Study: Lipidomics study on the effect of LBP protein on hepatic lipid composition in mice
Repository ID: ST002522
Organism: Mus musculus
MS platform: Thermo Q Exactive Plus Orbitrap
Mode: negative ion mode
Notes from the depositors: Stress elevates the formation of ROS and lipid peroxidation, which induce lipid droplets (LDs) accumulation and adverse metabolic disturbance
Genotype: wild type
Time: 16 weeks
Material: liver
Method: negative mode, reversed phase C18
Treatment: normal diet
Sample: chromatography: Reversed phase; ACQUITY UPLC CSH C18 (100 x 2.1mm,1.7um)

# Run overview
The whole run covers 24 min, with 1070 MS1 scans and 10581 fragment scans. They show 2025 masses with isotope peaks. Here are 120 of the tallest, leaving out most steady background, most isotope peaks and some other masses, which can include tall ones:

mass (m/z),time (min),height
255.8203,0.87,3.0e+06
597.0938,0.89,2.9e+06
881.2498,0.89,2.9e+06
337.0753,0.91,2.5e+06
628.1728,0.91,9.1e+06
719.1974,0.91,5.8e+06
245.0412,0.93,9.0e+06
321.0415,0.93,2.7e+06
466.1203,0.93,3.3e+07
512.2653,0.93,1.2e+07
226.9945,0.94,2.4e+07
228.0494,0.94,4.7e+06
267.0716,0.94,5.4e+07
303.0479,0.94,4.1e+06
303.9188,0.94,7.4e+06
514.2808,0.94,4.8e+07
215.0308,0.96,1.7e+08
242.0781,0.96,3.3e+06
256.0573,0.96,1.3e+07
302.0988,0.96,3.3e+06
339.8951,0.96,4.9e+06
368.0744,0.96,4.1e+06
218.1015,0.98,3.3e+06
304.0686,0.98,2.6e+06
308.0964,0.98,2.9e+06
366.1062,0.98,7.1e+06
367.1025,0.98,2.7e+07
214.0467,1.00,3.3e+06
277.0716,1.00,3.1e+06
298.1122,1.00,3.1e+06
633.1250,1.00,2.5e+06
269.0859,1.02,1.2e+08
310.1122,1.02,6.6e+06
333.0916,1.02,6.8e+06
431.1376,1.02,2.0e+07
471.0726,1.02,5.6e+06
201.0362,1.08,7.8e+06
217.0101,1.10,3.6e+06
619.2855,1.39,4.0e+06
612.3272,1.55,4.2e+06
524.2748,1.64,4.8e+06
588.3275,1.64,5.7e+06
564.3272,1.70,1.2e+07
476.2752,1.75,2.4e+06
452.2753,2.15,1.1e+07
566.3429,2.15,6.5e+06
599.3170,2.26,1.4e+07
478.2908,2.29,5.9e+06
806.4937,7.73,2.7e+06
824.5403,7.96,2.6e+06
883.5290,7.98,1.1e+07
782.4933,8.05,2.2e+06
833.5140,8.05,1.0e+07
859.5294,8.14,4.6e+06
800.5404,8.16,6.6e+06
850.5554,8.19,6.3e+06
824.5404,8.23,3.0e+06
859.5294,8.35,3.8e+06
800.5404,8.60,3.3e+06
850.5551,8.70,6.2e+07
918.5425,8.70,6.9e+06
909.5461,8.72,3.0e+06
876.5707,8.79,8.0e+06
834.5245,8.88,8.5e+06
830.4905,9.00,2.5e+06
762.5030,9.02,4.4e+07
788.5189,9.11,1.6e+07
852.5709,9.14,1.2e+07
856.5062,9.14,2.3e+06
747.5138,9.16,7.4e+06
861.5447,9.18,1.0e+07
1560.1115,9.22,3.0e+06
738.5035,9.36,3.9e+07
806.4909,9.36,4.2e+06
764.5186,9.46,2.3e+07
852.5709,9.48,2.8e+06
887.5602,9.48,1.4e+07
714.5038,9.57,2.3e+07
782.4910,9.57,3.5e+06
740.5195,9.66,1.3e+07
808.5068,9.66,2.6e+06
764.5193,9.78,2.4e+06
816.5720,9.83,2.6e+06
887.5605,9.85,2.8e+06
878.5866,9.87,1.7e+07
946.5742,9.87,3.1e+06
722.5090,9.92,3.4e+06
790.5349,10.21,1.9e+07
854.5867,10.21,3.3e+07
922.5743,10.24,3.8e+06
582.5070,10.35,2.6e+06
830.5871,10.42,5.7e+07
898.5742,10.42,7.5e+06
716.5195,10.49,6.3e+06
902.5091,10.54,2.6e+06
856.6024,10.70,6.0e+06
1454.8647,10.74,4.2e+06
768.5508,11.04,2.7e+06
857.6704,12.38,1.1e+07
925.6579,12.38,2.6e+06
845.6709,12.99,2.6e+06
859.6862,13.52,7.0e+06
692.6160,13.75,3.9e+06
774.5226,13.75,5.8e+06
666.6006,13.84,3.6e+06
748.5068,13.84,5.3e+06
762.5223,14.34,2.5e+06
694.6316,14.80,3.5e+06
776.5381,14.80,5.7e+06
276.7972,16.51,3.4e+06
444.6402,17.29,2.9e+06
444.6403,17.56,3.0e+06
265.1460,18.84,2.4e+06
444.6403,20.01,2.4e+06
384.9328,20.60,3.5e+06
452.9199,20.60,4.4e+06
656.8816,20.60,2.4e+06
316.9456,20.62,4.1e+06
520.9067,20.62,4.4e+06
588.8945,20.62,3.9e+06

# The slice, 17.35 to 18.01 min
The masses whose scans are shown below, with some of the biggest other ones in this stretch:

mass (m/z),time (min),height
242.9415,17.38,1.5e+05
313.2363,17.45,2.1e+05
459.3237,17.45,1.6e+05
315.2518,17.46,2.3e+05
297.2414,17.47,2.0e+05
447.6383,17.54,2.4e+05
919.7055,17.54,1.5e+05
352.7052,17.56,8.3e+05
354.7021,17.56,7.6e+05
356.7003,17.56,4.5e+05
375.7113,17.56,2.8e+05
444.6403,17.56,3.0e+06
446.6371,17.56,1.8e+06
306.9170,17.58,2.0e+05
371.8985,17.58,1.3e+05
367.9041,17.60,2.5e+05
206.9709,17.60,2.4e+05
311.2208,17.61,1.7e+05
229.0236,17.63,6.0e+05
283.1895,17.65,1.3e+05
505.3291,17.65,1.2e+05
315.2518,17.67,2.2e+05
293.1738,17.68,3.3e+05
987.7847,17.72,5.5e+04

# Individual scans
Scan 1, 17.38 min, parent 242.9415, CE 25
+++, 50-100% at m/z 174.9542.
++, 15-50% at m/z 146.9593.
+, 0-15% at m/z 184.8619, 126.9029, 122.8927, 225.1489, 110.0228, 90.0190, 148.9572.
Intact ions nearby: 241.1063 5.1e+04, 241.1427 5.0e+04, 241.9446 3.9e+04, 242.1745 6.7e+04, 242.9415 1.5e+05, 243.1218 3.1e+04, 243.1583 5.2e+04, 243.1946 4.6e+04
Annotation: Likely inorganic or metal-containing ion. A better scan would help confirm this. Confidence 0.78.

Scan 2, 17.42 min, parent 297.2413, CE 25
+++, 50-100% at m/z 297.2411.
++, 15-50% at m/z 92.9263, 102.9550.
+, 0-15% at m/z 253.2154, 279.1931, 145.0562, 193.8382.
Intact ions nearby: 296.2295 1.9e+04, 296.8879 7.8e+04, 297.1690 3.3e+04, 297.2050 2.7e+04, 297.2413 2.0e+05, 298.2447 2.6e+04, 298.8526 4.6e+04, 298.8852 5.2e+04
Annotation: Likely inorganic or metal-containing ion. Confidence 0.80.

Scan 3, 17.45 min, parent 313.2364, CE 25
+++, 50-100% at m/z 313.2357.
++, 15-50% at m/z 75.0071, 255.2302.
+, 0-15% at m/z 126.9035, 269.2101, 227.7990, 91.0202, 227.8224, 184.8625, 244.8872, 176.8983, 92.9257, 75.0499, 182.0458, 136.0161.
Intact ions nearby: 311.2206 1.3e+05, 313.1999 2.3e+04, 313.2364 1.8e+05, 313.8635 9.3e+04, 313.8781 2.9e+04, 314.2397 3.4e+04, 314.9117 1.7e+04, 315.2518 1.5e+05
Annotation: Best ion formula, uncertain: C18H33O4-.

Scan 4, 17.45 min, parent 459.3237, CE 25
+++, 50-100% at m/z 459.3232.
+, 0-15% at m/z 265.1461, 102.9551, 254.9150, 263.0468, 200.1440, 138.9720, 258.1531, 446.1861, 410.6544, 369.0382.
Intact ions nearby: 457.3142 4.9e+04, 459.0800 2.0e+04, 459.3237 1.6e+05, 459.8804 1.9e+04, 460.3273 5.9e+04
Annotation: Best ion formula, uncertain: C32H43O2-. This ion alone may not settle the call.

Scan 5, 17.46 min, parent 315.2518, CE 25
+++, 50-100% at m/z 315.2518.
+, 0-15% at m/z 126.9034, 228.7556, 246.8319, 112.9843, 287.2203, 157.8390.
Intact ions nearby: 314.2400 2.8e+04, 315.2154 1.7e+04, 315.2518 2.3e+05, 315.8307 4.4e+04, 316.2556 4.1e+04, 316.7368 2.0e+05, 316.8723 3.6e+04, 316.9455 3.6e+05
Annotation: Composition C18H35O4-; not identified further. A better scan would help confirm this.

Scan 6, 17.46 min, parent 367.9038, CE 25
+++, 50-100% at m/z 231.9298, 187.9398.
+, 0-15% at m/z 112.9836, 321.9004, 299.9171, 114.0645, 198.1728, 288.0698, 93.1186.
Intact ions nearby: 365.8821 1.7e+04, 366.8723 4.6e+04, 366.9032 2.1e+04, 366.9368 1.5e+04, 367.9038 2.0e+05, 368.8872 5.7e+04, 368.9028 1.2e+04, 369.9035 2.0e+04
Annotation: Likely inorganic or metal-containing ion. Confidence 0.80.

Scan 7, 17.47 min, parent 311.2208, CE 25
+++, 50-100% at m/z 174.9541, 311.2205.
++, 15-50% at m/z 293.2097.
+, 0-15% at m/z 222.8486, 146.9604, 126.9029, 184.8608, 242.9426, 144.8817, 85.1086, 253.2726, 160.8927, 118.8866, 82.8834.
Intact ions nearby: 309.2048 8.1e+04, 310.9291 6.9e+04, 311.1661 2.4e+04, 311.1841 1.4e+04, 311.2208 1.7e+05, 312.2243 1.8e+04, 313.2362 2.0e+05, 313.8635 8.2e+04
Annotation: Best ion formula, uncertain: C18H31O4-.

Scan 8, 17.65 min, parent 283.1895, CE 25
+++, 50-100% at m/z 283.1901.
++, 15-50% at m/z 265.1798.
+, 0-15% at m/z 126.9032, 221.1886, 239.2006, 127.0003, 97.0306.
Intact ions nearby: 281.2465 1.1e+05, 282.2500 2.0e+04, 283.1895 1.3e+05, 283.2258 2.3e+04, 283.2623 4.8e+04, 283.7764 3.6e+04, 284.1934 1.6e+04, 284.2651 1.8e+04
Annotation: Best ion formula, uncertain: C16H27O4-. Confidence 0.89.
Peaks: 221.1886: C15H25O- (loss of CH2O3); 239.2006: C15H27O2- (loss of CO2); 265.1798: C16H25O3- (loss of H2O); 283.1901: precursor

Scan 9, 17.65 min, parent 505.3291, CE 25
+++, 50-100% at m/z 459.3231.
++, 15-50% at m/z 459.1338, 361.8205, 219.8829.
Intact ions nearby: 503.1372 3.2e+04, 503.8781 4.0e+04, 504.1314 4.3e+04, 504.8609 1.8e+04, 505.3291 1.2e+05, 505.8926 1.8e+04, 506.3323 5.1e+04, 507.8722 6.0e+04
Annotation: Best ion formula, uncertain: C33H45O4-. Confidence 0.84. Class: Prenol lipids.
Peaks: 459.3231: C32H43O2- (loss of CH2O2)

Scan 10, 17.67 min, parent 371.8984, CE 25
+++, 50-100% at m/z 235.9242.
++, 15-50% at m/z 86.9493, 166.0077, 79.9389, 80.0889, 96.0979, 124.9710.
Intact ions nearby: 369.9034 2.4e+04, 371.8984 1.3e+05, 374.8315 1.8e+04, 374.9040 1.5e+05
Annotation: Likely inorganic or metal-containing ion. Confidence 0.65.

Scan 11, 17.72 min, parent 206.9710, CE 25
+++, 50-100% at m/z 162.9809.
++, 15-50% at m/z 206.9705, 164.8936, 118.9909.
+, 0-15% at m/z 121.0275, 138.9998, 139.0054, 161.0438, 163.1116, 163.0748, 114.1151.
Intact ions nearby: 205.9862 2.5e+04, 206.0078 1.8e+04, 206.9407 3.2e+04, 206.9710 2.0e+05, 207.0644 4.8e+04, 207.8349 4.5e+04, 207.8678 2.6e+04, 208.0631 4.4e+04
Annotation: Likely inorganic or metal-containing ion. Confidence 0.80.

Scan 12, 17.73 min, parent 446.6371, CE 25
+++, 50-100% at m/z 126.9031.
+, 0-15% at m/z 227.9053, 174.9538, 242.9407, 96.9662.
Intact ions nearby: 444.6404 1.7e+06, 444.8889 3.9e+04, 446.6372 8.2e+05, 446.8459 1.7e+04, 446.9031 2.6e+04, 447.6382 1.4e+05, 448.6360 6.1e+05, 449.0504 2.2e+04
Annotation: Likely inorganic or metal-containing ion. Confidence 0.80.

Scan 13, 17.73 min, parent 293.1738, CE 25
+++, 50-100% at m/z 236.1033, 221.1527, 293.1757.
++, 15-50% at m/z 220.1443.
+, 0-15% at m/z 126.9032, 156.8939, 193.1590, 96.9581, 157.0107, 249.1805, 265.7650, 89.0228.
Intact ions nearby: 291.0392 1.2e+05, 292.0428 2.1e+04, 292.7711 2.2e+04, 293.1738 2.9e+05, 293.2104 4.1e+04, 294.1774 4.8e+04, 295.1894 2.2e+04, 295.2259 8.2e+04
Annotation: Tentative formulas, best first: C17H25O4- 0.81. Under C17H25O4-: fragments: 221.1527 C14H21O2-, 193.1590 C13H21O-, 89.0228 C3H5O3-. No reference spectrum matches.

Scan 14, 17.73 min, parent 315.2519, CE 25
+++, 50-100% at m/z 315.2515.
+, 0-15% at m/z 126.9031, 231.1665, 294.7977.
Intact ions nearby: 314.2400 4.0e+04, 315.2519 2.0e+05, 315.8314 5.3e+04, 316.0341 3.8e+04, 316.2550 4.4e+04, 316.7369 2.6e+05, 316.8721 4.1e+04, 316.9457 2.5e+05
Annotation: Best ion formula, uncertain: C18H35O4-.

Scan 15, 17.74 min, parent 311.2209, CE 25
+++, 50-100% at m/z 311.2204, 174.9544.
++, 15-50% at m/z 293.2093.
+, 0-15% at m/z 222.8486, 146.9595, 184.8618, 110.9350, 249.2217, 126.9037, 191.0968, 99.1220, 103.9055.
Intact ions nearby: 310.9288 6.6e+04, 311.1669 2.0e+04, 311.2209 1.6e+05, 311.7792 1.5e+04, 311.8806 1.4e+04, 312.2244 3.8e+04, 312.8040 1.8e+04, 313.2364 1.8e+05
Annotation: Best ion formula, uncertain: C18H31O4-.

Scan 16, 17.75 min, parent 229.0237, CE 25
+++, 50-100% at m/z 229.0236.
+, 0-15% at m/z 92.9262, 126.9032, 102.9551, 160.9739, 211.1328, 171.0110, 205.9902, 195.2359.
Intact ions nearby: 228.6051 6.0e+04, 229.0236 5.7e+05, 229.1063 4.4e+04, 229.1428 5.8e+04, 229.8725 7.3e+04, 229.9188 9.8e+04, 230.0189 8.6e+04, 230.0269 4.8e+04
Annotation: Likely inorganic or metal-containing ion. Confidence 0.80.

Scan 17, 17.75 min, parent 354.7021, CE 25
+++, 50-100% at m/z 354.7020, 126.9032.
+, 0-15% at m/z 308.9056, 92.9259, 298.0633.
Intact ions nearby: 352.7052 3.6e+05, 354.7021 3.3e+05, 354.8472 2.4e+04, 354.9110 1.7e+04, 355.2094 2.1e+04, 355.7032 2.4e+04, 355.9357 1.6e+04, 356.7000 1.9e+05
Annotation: Likely inorganic or metal-containing ion. Confidence 0.80.

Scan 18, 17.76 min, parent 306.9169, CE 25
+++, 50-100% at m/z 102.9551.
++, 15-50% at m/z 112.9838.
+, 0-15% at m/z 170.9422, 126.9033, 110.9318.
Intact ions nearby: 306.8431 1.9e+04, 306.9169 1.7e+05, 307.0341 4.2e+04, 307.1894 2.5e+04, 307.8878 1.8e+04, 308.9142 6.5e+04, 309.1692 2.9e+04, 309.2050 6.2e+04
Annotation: Likely inorganic or metal-containing ion. Confidence 0.80.

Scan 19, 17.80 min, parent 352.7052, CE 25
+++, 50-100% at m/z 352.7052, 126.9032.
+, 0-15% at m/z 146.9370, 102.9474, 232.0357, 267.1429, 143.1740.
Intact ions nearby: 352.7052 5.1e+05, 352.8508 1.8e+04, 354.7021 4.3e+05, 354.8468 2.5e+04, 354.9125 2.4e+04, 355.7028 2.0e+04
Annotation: Likely inorganic or metal-containing ion. A better scan would help confirm this. Confidence 0.78.

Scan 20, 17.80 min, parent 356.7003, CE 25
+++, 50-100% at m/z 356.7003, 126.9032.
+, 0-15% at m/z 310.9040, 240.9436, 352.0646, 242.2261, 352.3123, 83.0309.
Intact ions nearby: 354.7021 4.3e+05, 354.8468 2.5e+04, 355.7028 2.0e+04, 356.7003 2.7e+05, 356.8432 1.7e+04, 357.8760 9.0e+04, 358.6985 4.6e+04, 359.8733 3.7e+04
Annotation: Likely inorganic or metal-containing ion. Confidence 0.65.

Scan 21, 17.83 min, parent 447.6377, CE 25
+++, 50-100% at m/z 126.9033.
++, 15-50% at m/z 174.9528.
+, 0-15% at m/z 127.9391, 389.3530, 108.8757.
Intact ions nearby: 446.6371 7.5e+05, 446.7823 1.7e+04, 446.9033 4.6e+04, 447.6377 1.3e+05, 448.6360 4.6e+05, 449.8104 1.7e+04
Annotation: Likely inorganic or metal-containing ion. Confidence 0.65.

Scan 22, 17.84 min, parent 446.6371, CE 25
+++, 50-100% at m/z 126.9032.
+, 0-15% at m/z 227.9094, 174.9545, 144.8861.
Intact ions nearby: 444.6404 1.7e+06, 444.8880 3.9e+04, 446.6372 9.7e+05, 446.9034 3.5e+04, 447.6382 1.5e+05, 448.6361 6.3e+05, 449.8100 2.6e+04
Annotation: Likely inorganic or metal-containing ion. A better scan would help confirm this. Confidence 0.78.

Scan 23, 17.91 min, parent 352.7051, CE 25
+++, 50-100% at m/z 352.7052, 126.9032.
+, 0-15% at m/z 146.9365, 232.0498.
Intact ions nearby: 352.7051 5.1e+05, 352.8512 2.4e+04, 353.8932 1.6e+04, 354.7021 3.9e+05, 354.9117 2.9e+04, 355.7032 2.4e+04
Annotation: Likely inorganic or metal-containing ion. Confidence 0.65.

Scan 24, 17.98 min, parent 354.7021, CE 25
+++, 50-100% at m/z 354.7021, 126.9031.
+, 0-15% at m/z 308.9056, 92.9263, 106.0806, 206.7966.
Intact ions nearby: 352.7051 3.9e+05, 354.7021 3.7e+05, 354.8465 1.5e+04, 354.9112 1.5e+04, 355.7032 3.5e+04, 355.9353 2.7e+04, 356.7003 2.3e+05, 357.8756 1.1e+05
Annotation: Likely inorganic or metal-containing ion. Confidence 0.80.

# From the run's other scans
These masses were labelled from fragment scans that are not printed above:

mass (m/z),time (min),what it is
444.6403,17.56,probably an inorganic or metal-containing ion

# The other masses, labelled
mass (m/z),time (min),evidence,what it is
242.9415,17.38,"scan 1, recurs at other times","probably an inorganic or metal-containing ion (perhaps background, or a peak's tail)"
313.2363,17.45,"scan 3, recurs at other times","tentatively C18H33O4- (perhaps background, or a peak's tail)"
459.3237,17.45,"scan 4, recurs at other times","tentatively C32H43O2- (perhaps background, or a peak's tail)"
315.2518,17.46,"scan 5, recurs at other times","probably C18H35O4- (perhaps background, or a peak's tail)"
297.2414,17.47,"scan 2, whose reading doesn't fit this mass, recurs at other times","unknown (perhaps background, or a peak's tail)"
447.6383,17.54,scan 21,probably an inorganic or metal-containing ion
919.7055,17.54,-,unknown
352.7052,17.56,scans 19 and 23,probably an inorganic or metal-containing ion
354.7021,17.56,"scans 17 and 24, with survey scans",probably an isotope peak of 352.7052
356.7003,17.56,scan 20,probably an inorganic or metal-containing ion
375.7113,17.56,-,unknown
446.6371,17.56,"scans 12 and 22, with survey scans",probably an isotope peak of 444.6403
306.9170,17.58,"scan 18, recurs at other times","probably an inorganic or metal-containing ion (perhaps background, or a peak's tail)"
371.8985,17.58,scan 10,probably an inorganic or metal-containing ion
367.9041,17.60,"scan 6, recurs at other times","probably an inorganic or metal-containing ion (perhaps background, or a peak's tail)"
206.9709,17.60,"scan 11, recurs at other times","probably an inorganic or metal-containing ion (perhaps background, or a peak's tail)"
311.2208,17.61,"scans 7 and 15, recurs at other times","tentatively C18H31O4- (perhaps background, or a peak's tail)"
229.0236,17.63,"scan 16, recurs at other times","probably an inorganic or metal-containing ion (perhaps background, or a peak's tail)"
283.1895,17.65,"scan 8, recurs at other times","tentatively C16H27O4- (perhaps background, or a peak's tail)"
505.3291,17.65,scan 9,tentatively C33H45O4-
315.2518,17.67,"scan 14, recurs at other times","tentatively C18H35O4- (perhaps background, or a peak's tail)"
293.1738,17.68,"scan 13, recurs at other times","unknown (perhaps background, or a peak's tail)"
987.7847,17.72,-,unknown